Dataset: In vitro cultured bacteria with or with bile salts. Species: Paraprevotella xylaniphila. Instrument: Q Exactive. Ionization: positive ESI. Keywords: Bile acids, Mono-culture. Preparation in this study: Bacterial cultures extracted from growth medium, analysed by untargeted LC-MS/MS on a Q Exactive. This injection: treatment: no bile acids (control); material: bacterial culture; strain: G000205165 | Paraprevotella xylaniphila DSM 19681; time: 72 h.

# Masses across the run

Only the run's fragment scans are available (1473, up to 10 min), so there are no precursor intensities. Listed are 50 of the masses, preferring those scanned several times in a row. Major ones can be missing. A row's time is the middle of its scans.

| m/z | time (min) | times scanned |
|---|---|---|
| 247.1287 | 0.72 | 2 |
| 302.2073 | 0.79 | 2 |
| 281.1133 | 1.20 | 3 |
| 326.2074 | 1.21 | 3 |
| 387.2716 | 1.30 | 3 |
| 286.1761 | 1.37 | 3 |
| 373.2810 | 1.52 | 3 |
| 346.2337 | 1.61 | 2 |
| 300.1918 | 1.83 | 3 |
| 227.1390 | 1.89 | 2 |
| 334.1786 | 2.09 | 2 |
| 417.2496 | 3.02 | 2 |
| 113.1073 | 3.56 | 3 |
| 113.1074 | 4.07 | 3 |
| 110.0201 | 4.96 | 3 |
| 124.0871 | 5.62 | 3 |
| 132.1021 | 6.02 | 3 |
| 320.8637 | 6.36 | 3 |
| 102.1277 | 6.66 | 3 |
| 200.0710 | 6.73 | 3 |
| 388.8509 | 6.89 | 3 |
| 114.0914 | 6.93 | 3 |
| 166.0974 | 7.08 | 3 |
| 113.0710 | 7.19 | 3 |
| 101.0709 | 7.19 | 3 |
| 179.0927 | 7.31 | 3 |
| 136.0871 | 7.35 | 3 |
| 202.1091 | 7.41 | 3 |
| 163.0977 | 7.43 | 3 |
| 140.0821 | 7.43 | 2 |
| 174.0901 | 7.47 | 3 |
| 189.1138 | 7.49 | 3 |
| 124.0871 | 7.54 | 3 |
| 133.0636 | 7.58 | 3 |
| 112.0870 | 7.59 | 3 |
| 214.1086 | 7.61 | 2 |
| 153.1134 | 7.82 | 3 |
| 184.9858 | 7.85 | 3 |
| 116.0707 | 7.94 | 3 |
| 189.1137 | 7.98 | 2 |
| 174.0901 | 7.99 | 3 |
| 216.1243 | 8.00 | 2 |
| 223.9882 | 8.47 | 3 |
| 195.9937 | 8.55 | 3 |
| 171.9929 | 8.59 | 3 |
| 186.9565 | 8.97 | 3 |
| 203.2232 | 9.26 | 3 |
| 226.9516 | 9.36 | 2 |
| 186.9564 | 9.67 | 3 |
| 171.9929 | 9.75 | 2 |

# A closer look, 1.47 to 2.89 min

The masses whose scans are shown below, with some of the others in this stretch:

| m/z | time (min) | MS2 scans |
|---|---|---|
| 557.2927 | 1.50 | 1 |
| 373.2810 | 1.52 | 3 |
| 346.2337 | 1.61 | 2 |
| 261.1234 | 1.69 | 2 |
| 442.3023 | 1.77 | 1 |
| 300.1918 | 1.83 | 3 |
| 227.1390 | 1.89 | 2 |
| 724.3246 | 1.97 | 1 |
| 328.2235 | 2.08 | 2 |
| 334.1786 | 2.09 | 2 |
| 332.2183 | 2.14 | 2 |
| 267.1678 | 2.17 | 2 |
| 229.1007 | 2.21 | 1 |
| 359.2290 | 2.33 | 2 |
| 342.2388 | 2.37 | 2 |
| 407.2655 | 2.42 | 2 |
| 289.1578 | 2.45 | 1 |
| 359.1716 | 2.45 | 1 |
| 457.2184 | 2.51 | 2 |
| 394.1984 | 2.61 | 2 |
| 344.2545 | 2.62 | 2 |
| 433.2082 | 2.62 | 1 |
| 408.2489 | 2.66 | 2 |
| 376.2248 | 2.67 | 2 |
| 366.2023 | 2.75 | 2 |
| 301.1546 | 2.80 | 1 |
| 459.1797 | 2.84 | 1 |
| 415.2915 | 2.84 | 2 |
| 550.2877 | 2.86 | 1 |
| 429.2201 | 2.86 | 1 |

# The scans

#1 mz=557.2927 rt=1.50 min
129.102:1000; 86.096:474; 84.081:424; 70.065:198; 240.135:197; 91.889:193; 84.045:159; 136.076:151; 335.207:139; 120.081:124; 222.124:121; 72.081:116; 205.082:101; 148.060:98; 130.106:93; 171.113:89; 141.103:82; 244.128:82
The ion is C24H41N6O9+. Class: Polypeptides.
Annotated peaks: 70.065 = C4H8N+ | 72.081 = C4H10N+ | 84.045 = C4H6NO+ | 84.081 = C5H10N+ | 86.096 = C5H12N+ | 120.081 = C8H10N+ | 129.102 = C6H13N2O+ | 136.076 = C8H10NO+ | 141.103 = C7H13N2O+ | 148.060 = C5H10NO4+ | 171.113 = C8H15N2O2+ | 205.082 = C7H13N2O5+ | 222.124 = C11H16N3O2+ | 240.135 = C11H18N3O3+

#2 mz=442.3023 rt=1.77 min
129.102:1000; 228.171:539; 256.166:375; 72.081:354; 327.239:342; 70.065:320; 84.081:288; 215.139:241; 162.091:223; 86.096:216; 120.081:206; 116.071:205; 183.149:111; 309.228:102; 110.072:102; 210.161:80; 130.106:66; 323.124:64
Ion C21H40N5O5+, likely [M+H]+ of C21H39N5O5; structure open. Class: Carboxylic acids and derivatives.
Annotated peaks: 70.065 = C4H8N+ | 72.081 = C4H10N+ | 84.081 = C5H10N+ | 86.096 = C5H12N+ | 110.072 = C5H8N3+ | 116.071 = C5H10NO2+ | 120.081 = C8H10N+ | 129.102 = C6H13N2O+ | 162.091 = C10H12NO+ | 183.149 = C10H19N2O+ | 210.161 = C11H20N3O+ | 215.139 = C10H19N2O3+ | 228.171 = C11H22N3O2+ | 256.166 = C12H22N3O3+ (loss of C9H18N2O2) | 309.228 = C16H29N4O2+ (loss of C5H11NO3) | 327.239 = C16H31N4O3+ (loss of C5H9NO2)

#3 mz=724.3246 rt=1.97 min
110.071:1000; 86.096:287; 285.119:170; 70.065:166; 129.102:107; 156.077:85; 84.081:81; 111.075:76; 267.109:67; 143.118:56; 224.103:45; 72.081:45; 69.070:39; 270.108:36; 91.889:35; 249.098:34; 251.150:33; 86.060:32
Formula C29H49N5O16 ([M+H]+), rings plus double bonds: 8. No structure assigned.
Annotated peaks: 70.065 = C4H8N+ | 72.081 = C4H10N+ | 84.081 = C5H10N+ | 86.096 = C5H12N+ | 110.071 = C5H8N3+ | 129.102 = C6H13N2O+ | 143.118 = C7H15N2O+ | 156.077 = C6H10N3O2+ | 224.103 = C10H14N3O3+ | 267.109 = C11H15N4O4+

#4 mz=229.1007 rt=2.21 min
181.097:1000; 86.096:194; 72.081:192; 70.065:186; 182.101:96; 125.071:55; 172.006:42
The ion is C10H17N2O2S+. Class: Carboxylic acids and derivatives.
Annotated peaks: 70.065 = C4H8N+ (loss of C6H9NO2S) | 72.081 = C4H10N+ (loss of C6H7NO2S) | 86.096 = C5H12N+ (loss of C5H5NO2S) | 125.071 = C6H9N2O+ (loss of C4H8OS) | 181.097 = C9H13N2O2+ (loss of CH4S)

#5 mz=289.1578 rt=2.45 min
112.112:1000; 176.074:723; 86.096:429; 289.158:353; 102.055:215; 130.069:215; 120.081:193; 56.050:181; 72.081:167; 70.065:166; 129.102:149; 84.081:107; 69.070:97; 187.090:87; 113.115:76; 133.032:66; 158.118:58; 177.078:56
Tentative composition C13H25N2O3S+.
Annotated peaks: 56.050 = C3H6N+ | 69.070 = C5H9+ | 70.065 = C4H8N+ | 72.081 = C4H10N+ | 84.081 = C5H10N+ | 86.096 = C5H12N+ | 102.055 = C4H8NO2+ (loss of C9H17NOS) | 112.112 = C7H14N+ (loss of C6H11NO3S) | 120.081 = C8H10N+ | 129.102 = C6H13N2O+ (loss of C7H12O2S) | 130.069 = C6H12NS+ (loss of C7H13NO3) | 133.032 = C5H9O2S+ (loss of C8H16N2O) | 158.118 = C8H16NO2+ (loss of C5H9NOS) | 176.074 = C7H14NO2S+ (loss of C6H11NO) | 187.090 = C8H15N2OS+ (loss of C5H10O2) | 289.158 = C13H25N2O3S+ precursor

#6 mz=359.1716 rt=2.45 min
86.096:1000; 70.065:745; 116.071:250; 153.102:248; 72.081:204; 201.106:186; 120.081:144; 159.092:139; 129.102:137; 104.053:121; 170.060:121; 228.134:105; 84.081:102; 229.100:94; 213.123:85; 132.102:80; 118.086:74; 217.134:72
Ion C18H23N4O4+, likely [M+H]+ of C18H22N4O4; structure open.
Annotated peaks: 70.065 = C4H8N+ | 72.081 = C4H10N+ | 84.081 = C5H10N+ | 86.096 = C5H12N+ | 116.071 = C5H10NO2+ | 118.086 = C5H12NO2+ | 120.081 = C8H10N+ | 129.102 = C6H13N2O+ | 132.102 = C6H14NO2+ | 153.102 = C8H13N2O+ | 159.092 = C10H11N2+ | 170.060 = C11H8NO+ (loss of C7H15N3O3) | 213.123 = C10H17N2O3+ (loss of C8H6N2O) | 217.134 = C13H17N2O+ (loss of C5H6N2O3) | 228.134 = C10H18N3O3+ (loss of C8H5NO)
Possible structures for C18H22N4O4 [M+H]+ (probability): NC(Cc1c[nH]c2ccccc12)C(=O)NCC(=O)N1CCCC1C(=O)O (0.26) | not listed (0.74)

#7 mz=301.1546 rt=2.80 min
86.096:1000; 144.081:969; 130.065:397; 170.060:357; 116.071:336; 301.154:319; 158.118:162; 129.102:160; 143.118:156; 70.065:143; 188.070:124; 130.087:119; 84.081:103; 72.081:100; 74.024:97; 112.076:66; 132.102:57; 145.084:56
The ion is C17H21N2O3+.
Annotated peaks: 70.065 = C4H8N+ | 72.081 = C4H10N+ | 74.024 = C2H4NO2+ | 84.081 = C5H10N+ | 86.096 = C5H12N+ | 112.076 = C6H10NO+ (loss of C11H11NO2) | 116.071 = C5H10NO2+ (loss of C12H11NO) | 129.102 = C6H13N2O+ (loss of C11H8O2) | 130.065 = C9H8N+ (loss of C8H13NO3) | 130.087 = C6H12NO2+ (loss of C11H9NO) | 132.102 = C6H14NO2+ (loss of C11H7NO) | 143.118 = C7H15N2O+ (loss of C10H6O2) | 144.081 = C10H10N+ (loss of C7H11NO3) | 158.118 = C8H16NO2+ (loss of C9H5NO) | 170.060 = C11H8NO+ (loss of C6H13NO2) | 188.070 = C11H10NO2+ (loss of C6H11NO) | 301.154 = C17H21N2O3+ precursor

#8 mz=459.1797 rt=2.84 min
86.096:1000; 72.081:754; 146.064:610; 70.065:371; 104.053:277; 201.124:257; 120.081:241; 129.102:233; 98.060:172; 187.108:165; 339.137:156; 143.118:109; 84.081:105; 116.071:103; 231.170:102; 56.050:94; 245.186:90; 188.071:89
Formula candidates: C20H31N2O8S+ 0.59. If C20H31N2O8S+: assigned product ions: 339.137 C16H23N2O4S+, 245.186 C12H25N2O3+, 231.170 C11H23N2O3+, 201.124 C9H17N2O3+, 188.071 C11H10NO2+, 187.108 C8H15N2O3+, 146.064 C6H12NOS+, 143.118 C7H15N2O+, 129.102 C6H13N2O+, 120.081 C8H10N+, 116.071 C5H10NO2+, 104.053 C4H10NS+, 98.060 C5H8NO+, 86.096 C5H12N+, 84.081 C5H10N+, 72.081 C4H10N+, 70.065 C4H8N+, 56.050 C3H6N+. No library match.

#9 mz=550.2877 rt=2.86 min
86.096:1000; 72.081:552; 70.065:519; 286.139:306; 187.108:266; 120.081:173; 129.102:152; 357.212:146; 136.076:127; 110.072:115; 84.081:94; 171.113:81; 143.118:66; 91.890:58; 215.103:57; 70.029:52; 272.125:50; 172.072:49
Tentative composition C26H40N5O8+. Another ion of the same compound would help confirm this.
Annotated peaks: 70.029 = C3H4NO+ | 70.065 = C4H8N+ | 72.081 = C4H10N+ | 84.081 = C5H10N+ | 86.096 = C5H12N+ | 110.072 = C5H8N3+ | 120.081 = C8H10N+ | 129.102 = C6H13N2O+ | 136.076 = C8H10NO+ | 143.118 = C7H15N2O+ | 171.113 = C8H15N2O2+ | 172.072 = C6H10N3O3+ | 187.108 = C8H15N2O3+ | 215.103 = C9H15N2O4+ | 272.125 = C11H18N3O5+ | 286.139 = C12H20N3O5+ | 357.212 = C16H29N4O5+ (loss of C10H11NO3)

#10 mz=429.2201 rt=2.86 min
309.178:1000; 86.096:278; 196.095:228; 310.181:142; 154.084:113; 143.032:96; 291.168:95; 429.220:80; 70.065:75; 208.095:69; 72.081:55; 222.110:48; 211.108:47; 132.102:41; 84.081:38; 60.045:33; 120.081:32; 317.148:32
By mass alone: 86.096 C5H12N+, 72.081 C4H10N+, 70.065 C4H8N+. No formula scored well. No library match.

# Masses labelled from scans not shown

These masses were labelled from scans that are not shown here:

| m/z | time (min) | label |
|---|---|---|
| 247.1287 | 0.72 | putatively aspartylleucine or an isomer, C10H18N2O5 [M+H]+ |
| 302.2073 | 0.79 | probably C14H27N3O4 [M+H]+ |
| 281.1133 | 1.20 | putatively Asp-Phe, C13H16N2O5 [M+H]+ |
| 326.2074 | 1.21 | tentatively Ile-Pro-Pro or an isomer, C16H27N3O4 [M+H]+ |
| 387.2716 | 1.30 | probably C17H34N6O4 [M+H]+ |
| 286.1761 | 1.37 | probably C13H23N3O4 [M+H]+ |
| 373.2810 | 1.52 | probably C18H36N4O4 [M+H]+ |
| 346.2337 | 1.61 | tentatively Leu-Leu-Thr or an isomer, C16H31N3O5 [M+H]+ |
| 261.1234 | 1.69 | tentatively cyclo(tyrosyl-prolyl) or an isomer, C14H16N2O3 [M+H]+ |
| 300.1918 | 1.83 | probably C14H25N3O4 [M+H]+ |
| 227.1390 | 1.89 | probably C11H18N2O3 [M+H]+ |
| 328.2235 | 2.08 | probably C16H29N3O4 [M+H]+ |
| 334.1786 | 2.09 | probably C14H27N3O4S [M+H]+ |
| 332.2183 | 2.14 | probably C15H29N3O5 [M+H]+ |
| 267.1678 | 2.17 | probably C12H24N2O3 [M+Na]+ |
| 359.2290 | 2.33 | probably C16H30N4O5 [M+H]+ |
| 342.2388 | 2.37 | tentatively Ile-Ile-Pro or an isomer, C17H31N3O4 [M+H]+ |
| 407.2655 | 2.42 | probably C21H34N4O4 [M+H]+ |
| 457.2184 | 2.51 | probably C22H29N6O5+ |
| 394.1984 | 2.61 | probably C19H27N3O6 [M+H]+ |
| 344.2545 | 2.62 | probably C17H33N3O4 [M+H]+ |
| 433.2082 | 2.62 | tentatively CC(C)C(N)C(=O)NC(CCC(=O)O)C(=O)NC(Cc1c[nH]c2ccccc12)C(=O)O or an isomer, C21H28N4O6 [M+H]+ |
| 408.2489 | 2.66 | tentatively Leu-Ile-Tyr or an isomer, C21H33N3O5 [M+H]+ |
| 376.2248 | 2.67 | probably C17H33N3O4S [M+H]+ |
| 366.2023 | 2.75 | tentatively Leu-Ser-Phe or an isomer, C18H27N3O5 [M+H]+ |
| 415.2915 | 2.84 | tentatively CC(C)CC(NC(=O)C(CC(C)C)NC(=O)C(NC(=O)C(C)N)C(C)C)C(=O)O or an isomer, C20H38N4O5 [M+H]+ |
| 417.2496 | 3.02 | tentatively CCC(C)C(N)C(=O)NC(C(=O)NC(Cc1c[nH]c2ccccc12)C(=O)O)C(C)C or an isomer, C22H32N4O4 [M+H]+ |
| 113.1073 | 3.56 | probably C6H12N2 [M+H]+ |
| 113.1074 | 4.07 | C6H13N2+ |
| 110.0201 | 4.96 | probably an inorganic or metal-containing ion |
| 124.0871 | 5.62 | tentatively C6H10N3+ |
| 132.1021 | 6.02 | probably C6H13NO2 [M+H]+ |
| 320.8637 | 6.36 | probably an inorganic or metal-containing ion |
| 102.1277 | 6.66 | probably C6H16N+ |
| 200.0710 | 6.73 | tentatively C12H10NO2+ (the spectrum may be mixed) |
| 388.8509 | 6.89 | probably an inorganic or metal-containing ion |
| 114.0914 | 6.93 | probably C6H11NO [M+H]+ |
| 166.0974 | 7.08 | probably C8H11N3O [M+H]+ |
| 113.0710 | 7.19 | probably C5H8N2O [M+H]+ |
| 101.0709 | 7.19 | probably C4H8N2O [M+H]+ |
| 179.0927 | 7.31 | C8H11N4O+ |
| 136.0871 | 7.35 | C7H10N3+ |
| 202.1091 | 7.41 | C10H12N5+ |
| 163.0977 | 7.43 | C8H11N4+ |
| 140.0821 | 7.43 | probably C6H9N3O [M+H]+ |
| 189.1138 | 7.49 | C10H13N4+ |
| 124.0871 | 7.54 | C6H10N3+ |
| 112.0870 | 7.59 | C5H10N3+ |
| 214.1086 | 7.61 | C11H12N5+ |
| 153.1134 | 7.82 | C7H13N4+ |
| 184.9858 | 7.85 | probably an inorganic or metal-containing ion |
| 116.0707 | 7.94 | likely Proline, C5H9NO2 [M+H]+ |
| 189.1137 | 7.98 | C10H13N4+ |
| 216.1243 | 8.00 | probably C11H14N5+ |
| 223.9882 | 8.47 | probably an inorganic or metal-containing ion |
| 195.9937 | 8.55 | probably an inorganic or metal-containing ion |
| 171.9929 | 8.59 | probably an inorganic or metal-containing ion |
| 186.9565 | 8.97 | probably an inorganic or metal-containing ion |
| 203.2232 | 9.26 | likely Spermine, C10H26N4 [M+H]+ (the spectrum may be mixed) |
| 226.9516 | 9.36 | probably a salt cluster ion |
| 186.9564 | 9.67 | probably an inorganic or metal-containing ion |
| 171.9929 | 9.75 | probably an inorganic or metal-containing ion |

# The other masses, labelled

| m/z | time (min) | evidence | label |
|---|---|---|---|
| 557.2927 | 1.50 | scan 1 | C24H41N6O9+ |
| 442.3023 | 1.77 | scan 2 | probably C21H39N5O5 [M+H]+ |
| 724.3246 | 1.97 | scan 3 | probably C29H49N5O16 [M+H]+ |
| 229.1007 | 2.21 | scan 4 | C10H17N2O2S+ |
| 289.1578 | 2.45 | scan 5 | tentatively C13H25N2O3S+ |
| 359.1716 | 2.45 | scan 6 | probably C18H22N4O4 [M+H]+ |
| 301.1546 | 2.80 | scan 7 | C17H21N2O3+ |
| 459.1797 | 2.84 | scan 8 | unknown |
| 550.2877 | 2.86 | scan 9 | tentatively C26H40N5O8+ |
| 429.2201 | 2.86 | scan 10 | unknown |
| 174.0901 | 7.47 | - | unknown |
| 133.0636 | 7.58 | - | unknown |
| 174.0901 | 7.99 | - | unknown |